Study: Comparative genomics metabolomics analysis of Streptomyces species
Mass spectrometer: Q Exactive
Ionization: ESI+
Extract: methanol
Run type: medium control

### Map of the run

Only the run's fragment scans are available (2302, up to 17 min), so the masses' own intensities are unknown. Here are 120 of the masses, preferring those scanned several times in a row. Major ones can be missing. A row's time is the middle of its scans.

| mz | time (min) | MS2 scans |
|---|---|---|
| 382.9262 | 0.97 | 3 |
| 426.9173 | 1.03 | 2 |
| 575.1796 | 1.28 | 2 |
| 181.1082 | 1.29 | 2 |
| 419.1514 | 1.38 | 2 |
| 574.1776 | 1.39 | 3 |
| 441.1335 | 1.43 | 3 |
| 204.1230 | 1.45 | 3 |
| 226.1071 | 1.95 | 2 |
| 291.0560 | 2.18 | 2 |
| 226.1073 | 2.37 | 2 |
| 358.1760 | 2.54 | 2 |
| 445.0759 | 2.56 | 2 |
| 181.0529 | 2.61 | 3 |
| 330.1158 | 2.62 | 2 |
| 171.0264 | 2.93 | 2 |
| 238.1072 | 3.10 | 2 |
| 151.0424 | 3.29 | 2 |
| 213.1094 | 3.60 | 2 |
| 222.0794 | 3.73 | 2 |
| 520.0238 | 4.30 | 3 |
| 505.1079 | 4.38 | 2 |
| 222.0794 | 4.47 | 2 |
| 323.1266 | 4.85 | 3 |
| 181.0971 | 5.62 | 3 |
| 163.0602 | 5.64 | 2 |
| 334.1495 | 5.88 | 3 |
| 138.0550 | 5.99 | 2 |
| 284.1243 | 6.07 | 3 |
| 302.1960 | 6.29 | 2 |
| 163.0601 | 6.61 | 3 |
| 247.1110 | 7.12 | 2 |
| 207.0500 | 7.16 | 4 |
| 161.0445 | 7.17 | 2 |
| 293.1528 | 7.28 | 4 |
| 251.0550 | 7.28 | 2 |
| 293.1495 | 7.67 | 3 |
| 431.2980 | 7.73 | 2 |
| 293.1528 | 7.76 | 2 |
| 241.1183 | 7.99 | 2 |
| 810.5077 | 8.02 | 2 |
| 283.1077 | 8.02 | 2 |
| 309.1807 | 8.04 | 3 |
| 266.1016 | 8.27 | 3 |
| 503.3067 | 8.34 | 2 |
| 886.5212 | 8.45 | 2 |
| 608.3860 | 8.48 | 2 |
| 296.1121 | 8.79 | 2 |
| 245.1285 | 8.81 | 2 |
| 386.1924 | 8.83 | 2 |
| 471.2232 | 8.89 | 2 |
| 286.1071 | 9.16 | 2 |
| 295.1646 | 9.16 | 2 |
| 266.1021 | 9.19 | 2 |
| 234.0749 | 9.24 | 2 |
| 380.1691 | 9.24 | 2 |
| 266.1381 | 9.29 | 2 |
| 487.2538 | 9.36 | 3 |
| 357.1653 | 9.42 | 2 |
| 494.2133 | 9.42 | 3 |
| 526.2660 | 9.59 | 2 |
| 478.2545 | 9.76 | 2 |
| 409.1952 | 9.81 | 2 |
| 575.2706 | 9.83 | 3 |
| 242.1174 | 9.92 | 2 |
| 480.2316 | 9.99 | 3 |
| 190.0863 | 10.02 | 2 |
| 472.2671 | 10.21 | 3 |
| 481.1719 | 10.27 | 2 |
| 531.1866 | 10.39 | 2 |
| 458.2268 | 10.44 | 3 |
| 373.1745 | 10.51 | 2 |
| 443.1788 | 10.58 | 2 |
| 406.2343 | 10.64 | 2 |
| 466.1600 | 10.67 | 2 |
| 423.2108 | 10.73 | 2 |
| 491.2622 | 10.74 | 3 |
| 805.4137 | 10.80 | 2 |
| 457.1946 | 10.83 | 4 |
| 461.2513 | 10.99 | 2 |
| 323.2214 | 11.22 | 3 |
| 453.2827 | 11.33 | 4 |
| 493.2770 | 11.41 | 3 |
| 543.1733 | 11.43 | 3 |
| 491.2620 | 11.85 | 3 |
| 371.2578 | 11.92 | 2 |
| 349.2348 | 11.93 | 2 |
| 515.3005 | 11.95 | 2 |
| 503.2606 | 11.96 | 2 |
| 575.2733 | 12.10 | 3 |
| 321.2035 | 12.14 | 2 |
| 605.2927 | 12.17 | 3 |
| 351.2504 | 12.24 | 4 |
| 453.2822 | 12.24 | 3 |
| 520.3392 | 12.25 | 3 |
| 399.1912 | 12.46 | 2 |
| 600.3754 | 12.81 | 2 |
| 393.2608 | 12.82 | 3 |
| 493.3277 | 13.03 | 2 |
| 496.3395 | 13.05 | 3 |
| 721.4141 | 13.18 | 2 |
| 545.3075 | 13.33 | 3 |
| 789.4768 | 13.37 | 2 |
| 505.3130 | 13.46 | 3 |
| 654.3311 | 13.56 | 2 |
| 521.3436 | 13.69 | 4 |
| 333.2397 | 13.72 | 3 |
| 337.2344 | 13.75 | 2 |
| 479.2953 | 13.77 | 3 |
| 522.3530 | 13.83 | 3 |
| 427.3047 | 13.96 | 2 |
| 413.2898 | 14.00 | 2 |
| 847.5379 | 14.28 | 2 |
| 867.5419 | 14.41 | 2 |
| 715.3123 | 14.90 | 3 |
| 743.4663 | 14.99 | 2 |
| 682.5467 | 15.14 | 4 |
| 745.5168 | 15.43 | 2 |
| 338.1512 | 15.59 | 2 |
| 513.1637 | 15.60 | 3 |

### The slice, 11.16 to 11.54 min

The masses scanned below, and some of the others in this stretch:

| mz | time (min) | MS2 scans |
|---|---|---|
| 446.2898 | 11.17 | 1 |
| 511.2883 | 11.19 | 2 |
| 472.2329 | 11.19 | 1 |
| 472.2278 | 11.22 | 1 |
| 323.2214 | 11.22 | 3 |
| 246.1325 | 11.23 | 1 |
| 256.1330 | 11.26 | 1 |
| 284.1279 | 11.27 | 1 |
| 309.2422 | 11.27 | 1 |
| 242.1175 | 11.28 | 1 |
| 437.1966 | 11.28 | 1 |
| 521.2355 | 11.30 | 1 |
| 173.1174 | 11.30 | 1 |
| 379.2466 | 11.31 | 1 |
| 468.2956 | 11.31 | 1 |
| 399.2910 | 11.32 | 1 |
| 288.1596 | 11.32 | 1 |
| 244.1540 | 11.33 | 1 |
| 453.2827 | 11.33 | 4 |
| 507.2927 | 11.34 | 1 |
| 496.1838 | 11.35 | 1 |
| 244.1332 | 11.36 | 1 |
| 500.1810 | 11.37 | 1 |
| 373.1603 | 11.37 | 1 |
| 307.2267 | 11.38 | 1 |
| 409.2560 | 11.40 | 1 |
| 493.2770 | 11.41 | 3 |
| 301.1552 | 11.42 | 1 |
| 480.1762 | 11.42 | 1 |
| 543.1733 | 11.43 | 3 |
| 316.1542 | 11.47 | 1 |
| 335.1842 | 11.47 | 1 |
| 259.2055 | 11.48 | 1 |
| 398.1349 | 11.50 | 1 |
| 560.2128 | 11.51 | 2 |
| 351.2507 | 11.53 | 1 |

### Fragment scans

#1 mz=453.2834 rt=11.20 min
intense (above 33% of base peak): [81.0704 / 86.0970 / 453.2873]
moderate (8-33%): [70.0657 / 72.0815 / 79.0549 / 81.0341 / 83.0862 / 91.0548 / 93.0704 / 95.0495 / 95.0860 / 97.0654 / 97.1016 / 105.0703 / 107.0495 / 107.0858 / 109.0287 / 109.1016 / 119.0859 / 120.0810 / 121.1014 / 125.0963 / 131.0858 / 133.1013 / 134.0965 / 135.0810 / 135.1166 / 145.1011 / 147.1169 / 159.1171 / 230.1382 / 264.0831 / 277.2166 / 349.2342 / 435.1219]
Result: Low-mass fragments fit 159.1171 C12H15+, 147.1169 C11H15+, 145.1011 C11H13+, 135.0810 C9H11O+, 134.0965 C9H12N+, 133.1013 C10H13+, 131.0858 C10H11+, 125.0963 C8H13O+, 121.1014 C9H13+, 120.0810 C8H10N+, 119.0859 C9H11+, 109.1016 C8H13+, 109.0287 C6H5O2+, 107.0858 C8H11+, 107.0495 C7H7O+, 105.0703 C8H9+, 97.1016 C7H13+, 97.0654 C6H9O+, 95.0860 C7H11+, 95.0495 C6H7O+, 93.0704 C7H9+, 91.0548 C7H7+, 86.0970 C5H12N+, 81.0704 C6H9+, 81.0341 C5H5O+, 70.0657 C4H8N+. Possible markers: 120.0810 (phenylalanine immonium), 91.0548 (benzyl or tropylium), 86.0970 (leucine or isoleucine immonium).

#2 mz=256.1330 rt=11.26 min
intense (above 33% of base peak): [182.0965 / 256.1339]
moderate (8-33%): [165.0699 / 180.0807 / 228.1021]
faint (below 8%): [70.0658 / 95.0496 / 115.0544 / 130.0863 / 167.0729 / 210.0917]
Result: Ion formula C16H18NO2+; adduct and structure open.
Peaks: 256.1339 precursor; 228.1021 C14H14NO2+ (C2H4 lost); 210.0917 C14H12NO+ (C2H6O lost); 182.0965 C13H12N+ (C3H6O2 lost); 180.0807 C13H10N+ (C3H8O2 lost); 165.0699 C13H9+ (C3H9NO2 lost); 130.0863 C6H12NO2+; 70.0658 C4H8N+

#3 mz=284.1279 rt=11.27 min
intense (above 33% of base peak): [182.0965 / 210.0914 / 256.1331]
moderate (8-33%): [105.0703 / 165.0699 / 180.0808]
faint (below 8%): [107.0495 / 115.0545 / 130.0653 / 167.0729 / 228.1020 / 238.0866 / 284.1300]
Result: C17H18NO3+; most likely C17H17NO3 as [M+H]+. No structure assigned.
Peaks: 284.1300 precursor; 256.1331 C16H18NO2+ (CO lost); 238.0866 C15H12NO2+ (C2H6O lost); 210.0914 C14H12NO+ (C3H6O2 lost); 182.0965 C13H12N+; 180.0808 C13H10N+; 165.0699 C13H9+; 105.0703 C8H9+

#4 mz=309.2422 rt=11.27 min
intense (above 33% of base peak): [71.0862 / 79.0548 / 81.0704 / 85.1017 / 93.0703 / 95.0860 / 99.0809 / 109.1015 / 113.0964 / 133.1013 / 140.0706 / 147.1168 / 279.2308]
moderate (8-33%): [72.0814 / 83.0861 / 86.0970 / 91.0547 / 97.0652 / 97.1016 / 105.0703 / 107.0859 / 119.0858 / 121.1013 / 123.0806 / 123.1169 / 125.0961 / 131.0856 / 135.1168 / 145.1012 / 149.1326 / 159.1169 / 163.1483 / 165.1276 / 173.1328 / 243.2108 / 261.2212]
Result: Low-mass fragments fit 165.1276 C11H17O+, 163.1483 C12H19+, 149.1326 C11H17+, 147.1168 C11H15+, 135.1168 C10H15+, 133.1013 C10H13+, 125.0961 C8H13O+, 123.1169 C9H15+, 123.0806 C8H11O+, 121.1013 C9H13+, 119.0858 C9H11+, 113.0964 C7H13O+, 109.1015 C8H13+, 107.0859 C8H11+, 105.0703 C8H9+, 99.0809 C6H11O+, 97.1016 C7H13+, 97.0652 C6H9O+, 95.0860 C7H11+, 93.0703 C7H9+, 91.0547 C7H7+, 86.0970 C5H12N+, 85.1017 C6H13+, 83.0861 C6H11+, 81.0704 C6H9+, 79.0548 C6H7+, 72.0814 C4H10N+. Possible markers: 91.0547 (benzyl or tropylium), 86.0970 (leucine or isoleucine immonium).

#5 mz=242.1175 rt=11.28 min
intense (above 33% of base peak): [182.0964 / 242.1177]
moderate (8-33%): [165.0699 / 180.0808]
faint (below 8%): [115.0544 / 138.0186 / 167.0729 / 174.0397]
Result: Ion formula C15H16NO2+; adduct and structure open.
Peaks: 242.1177 precursor; 182.0964 C13H12N+ (C2H4O2 lost); 180.0808 C13H10N+ (C2H6O2 lost); 165.0699 C13H9+ (C2H7NO2 lost)

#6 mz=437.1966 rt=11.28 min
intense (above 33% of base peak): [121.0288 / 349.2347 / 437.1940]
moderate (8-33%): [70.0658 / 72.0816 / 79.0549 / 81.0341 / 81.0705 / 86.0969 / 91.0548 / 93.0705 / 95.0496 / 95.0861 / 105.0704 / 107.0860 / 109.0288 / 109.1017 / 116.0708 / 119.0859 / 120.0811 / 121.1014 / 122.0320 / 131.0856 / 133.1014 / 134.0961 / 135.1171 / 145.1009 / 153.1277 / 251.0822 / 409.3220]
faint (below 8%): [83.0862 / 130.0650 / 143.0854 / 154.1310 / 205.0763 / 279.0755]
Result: Low-mass fragments fit 153.1277 C10H17O+, 143.0854 C11H11+, 135.1171 C10H15+, 133.1014 C10H13+, 131.0856 C10H11+, 130.0650 C9H8N+, 121.1014 C9H13+, 120.0811 C8H10N+, 119.0859 C9H11+, 116.0708 C5H10NO2+, 109.1017 C8H13+, 109.0288 C6H5O2+, 107.0860 C8H11+, 105.0704 C8H9+, 95.0861 C7H11+, 95.0496 C6H7O+, 93.0705 C7H9+, 91.0548 C7H7+, 86.0969 C5H12N+, 81.0341 C5H5O+. Possible markers: 120.0811 (phenylalanine immonium), 91.0548 (benzyl or tropylium), 86.0969 (leucine or isoleucine immonium).

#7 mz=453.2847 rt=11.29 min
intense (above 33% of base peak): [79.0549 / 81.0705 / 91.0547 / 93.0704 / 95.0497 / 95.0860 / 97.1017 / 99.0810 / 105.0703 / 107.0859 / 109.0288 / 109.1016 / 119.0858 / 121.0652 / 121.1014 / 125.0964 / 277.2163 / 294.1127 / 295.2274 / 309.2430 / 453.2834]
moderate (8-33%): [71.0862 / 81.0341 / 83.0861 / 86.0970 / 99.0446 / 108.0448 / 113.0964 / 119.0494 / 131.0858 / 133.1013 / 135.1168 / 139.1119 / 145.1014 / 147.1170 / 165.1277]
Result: Low-mass fragments fit 165.1277 C11H17O+, 147.1170 C11H15+, 145.1014 C11H13+, 139.1119 C9H15O+, 135.1168 C10H15+, 133.1013 C10H13+, 131.0858 C10H11+, 125.0964 C8H13O+, 121.1014 C9H13+, 121.0652 C8H9O+, 119.0858 C9H11+, 113.0964 C7H13O+, 109.1016 C8H13+, 109.0288 C6H5O2+, 108.0448 C6H6NO+, 107.0859 C8H11+, 105.0703 C8H9+, 99.0810 C6H11O+, 99.0446 C5H7O2+, 97.1017 C7H13+, 95.0860 C7H11+, 95.0497 C6H7O+, 93.0704 C7H9+, 91.0547 C7H7+, 86.0970 C5H12N+, 83.0861 C6H11+, 81.0705 C6H9+. Possible markers: 91.0547 (benzyl or tropylium), 86.0970 (leucine or isoleucine immonium).

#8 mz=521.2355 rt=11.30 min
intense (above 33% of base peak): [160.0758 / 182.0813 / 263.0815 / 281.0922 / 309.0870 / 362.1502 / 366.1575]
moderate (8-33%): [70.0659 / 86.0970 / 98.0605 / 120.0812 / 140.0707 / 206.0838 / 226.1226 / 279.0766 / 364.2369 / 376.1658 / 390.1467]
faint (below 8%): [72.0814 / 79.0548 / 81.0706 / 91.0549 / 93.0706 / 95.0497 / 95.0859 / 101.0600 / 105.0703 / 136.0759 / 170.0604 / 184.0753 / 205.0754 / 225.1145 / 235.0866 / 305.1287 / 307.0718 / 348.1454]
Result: Low-mass fragments fit 140.0707 C7H10NO2+, 120.0812 C8H10N+, 98.0605 C5H8NO+, 95.0859 C7H11+, 95.0497 C6H7O+, 91.0549 C7H7+, 86.0970 C5H12N+. Possible markers: 120.0812 (phenylalanine immonium).

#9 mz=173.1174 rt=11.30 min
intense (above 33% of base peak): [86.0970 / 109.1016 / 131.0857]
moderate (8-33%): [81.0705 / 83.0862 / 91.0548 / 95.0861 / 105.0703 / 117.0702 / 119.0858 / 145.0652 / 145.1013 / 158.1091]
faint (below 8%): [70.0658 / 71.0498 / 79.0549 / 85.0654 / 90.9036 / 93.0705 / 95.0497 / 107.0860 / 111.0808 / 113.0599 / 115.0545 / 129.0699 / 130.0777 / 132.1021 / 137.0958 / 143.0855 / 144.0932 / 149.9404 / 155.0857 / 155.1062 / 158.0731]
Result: Neutral losses: 3 H2O to 119.0858, CH2O2 + H2O to 109.1016. Low-mass fragments fit 132.1021 C6H14NO2+, 109.1016 C8H13+, 95.0861 C7H11+, 81.0705 C6H9+.

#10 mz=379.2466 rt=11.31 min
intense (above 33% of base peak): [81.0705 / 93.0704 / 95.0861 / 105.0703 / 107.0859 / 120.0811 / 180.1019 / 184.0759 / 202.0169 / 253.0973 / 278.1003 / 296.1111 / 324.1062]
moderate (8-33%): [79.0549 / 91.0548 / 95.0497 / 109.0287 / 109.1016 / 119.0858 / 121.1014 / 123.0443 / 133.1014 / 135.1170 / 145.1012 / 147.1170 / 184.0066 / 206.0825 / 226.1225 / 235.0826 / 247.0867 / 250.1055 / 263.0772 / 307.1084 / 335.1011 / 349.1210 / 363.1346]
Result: Low-mass fragments fit 147.1170 C11H15+, 145.1012 C11H13+, 135.1170 C10H15+, 133.1014 C10H13+, 123.0443 C7H7O2+, 121.1014 C9H13+, 120.0811 C8H10N+, 119.0858 C9H11+, 109.1016 C8H13+, 109.0287 C6H5O2+, 107.0859 C8H11+, 105.0703 C8H9+, 95.0861 C7H11+, 95.0497 C6H7O+, 93.0704 C7H9+, 91.0548 C7H7+, 81.0705 C6H9+. Possible markers: 120.0811 (phenylalanine immonium), 91.0548 (benzyl or tropylium).

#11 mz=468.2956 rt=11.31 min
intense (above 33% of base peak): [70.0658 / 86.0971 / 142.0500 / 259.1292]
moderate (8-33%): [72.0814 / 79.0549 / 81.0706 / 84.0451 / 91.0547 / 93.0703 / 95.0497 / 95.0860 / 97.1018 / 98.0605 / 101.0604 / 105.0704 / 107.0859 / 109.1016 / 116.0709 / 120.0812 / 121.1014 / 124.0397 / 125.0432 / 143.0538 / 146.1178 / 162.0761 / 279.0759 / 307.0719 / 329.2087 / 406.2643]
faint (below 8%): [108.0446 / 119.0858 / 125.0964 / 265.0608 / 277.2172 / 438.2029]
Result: Best ion formula, uncertain: C25H42NO7+.
Peaks: 277.2172 C18H29O2+; 162.0761 C6H12NO4+; 146.1178 C7H16NO2+; 142.0500 C6H8NO3+; 125.0964 C8H13O+; 124.0397 C6H6NO2+; 121.1014 C9H13+; 120.0812 C8H10N+; 119.0858 C9H11+; 116.0709 C5H10NO2+; 109.1016 C8H13+; 108.0446 C6H6NO+; 107.0859 C8H11+; 105.0704 C8H9+; 101.0604 C5H9O2+; 98.0605 C5H8NO+; 97.1018 C7H13+; 95.0860 C7H11+; 95.0497 C6H7O+; 93.0703 C7H9+; 91.0547 C7H7+; 86.0971 C5H12N+; 84.0451 C4H6NO+; 81.0706 C6H9+; 79.0549 C6H7+; 72.0814 C4H10N+; 70.0658 C4H8N+

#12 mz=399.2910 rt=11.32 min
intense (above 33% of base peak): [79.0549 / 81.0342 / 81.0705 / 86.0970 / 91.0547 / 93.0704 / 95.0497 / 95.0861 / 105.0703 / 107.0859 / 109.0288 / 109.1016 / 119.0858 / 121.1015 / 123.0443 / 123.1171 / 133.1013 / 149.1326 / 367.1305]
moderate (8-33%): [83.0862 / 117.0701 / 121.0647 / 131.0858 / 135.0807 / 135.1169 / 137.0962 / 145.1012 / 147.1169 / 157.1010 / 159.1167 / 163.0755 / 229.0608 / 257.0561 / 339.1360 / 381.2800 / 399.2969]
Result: Neutral losses: H2O to 381.2800. Low-mass fragments fit 159.1167 C12H15+, 157.1010 C12H13+, 149.1326 C11H17+, 147.1169 C11H15+, 145.1012 C11H13+, 137.0962 C9H13O+, 135.1169 C10H15+, 135.0807 C9H11O+, 133.1013 C10H13+, 131.0858 C10H11+, 123.1171 C9H15+, 123.0443 C7H7O2+, 121.1015 C9H13+, 121.0647 C8H9O+, 119.0858 C9H11+, 117.0701 C9H9+, 109.1016 C8H13+, 109.0288 C6H5O2+, 107.0859 C8H11+, 105.0703 C8H9+, 95.0861 C7H11+, 95.0497 C6H7O+, 93.0704 C7H9+, 91.0547 C7H7+, 86.0970 C5H12N+, 83.0862 C6H11+. Possible markers: 91.0547 (benzyl or tropylium), 86.0970 (leucine or isoleucine immonium).

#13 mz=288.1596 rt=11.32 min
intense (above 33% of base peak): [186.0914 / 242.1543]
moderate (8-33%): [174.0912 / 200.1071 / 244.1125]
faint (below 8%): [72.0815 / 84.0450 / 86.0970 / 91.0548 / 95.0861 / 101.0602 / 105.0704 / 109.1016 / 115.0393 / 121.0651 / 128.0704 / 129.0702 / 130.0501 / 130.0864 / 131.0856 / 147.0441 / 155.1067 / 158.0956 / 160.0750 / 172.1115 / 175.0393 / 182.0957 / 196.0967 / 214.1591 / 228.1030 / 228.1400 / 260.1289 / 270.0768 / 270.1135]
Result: C17H22NO3+; most likely C17H21NO3 as [M+H]+. No structure assigned.
Peaks: 260.1289 C15H18NO3+ (C2H4 lost); 242.1543 C16H20NO+ (CH2O2 lost); 228.1030 C14H14NO2+ (C3H8O lost); 214.1591 C15H20N+ (C2H2O3 lost); 200.1071 C13H14NO+ (C4H8O2 lost); 186.0914 C12H12NO+; 174.0912 C11H12NO+; 172.1115 C12H14N+; 155.1067 C9H15O2+; 131.0856 C10H11+; 130.0501 C5H8NO3+; 129.0702 C10H9+; 101.0602 C5H9O2+; 95.0861 C7H11+; 91.0548 C7H7+; 86.0970 C5H12N+; 84.0450 C4H6NO+

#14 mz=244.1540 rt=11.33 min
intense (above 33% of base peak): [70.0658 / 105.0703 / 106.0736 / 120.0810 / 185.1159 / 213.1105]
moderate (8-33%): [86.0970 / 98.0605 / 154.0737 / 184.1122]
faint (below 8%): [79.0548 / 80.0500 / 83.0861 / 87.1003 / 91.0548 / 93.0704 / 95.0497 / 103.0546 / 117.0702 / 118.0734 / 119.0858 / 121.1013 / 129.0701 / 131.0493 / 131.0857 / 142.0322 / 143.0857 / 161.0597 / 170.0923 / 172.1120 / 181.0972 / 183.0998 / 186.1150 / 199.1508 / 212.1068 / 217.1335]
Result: Best ion formula, uncertain: C12H22NO4+.
Peaks: 172.1120 C12H14N+; 120.0810 C8H10N+; 117.0702 C9H9+; 105.0703 C8H9+; 103.0546 C8H7+; 98.0605 C5H8NO+; 93.0704 C7H9+; 91.0548 C7H7+; 86.0970 C5H12N+; 79.0548 C6H7+; 70.0658 C4H8N+

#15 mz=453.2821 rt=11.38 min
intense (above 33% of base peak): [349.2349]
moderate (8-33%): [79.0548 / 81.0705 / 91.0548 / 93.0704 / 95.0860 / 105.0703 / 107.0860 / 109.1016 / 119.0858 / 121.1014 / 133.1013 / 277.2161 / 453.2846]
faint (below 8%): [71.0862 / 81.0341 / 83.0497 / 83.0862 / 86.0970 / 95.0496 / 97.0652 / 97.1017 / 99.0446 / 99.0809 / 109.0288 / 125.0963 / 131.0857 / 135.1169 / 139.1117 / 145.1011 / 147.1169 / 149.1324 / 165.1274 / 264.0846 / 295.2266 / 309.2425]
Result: Candidate ion formulas, none certain: C23H42NaO7+ 0.23. Low-mass fragments fit 165.1274 C11H17O+, 147.1169 C11H15+, 145.1011 C11H13+, 139.1117 C9H15O+, 135.1169 C10H15+, 133.1013 C10H13+, 131.0857 C10H11+, 125.0963 C8H13O+, 121.1014 C9H13+, 119.0858 C9H11+, 109.1016 C8H13+, 109.0288 C6H5O2+, 107.0860 C8H11+, 105.0703 C8H9+, 99.0809 C6H11O+, 99.0446 C5H7O2+, 97.1017 C7H13+, 95.0860 C7H11+, 95.0496 C6H7O+, 93.0704 C7H9+, 91.0548 C7H7+, 86.0970 C5H12N+, 83.0862 C6H11+, 81.0705 C6H9+, 79.0548 C6H7+.

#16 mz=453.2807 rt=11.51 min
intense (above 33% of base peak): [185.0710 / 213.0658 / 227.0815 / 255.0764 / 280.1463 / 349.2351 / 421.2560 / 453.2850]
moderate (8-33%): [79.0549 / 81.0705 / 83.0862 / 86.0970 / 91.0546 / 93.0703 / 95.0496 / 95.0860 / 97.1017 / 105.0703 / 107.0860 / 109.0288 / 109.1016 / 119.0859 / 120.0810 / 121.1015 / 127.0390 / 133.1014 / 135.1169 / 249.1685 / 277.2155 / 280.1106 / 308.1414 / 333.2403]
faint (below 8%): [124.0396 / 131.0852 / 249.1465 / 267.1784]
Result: Neutral losses: CH4O to 421.2560. Low-mass fragments fit 135.1169 C10H15+, 133.1014 C10H13+, 127.0390 C6H7O3+, 124.0396 C6H6NO2+, 121.1015 C9H13+, 120.0810 C8H10N+, 119.0859 C9H11+, 109.1016 C8H13+, 109.0288 C6H5O2+, 107.0860 C8H11+, 105.0703 C8H9+, 97.1017 C7H13+, 95.0860 C7H11+, 95.0496 C6H7O+, 93.0703 C7H9+, 91.0546 C7H7+, 86.0970 C5H12N+, 83.0862 C6H11+, 81.0705 C6H9+, 79.0549 C6H7+. Possible markers: 91.0546 (benzyl or tropylium).

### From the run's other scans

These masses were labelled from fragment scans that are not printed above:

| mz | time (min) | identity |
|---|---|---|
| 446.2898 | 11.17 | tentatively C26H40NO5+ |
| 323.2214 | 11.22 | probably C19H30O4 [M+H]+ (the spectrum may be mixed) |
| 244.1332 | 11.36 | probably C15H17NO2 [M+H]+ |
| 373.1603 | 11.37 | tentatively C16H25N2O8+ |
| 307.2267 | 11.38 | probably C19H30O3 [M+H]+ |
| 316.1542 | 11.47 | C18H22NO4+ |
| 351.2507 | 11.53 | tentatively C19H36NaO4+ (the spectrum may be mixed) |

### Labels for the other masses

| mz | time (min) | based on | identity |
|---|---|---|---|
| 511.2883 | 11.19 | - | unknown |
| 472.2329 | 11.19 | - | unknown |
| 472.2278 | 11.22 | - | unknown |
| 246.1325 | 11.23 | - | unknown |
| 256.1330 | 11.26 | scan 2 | C16H18NO2+ |
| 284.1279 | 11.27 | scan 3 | probably C17H17NO3 [M+H]+ |
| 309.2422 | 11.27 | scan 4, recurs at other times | unknown (perhaps background, or a peak's tail) |
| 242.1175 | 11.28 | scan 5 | C15H16NO2+ |
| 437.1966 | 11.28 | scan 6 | unknown |
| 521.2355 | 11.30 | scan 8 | unknown |
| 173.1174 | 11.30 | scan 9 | unknown |
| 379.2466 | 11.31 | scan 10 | unknown |
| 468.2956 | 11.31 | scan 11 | tentatively C25H42NO7+ |
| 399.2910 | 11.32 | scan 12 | unknown |
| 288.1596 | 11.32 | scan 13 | probably C17H21NO3 [M+H]+ |
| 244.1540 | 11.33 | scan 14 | tentatively C12H22NO4+ |
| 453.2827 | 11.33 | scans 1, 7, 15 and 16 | unknown |
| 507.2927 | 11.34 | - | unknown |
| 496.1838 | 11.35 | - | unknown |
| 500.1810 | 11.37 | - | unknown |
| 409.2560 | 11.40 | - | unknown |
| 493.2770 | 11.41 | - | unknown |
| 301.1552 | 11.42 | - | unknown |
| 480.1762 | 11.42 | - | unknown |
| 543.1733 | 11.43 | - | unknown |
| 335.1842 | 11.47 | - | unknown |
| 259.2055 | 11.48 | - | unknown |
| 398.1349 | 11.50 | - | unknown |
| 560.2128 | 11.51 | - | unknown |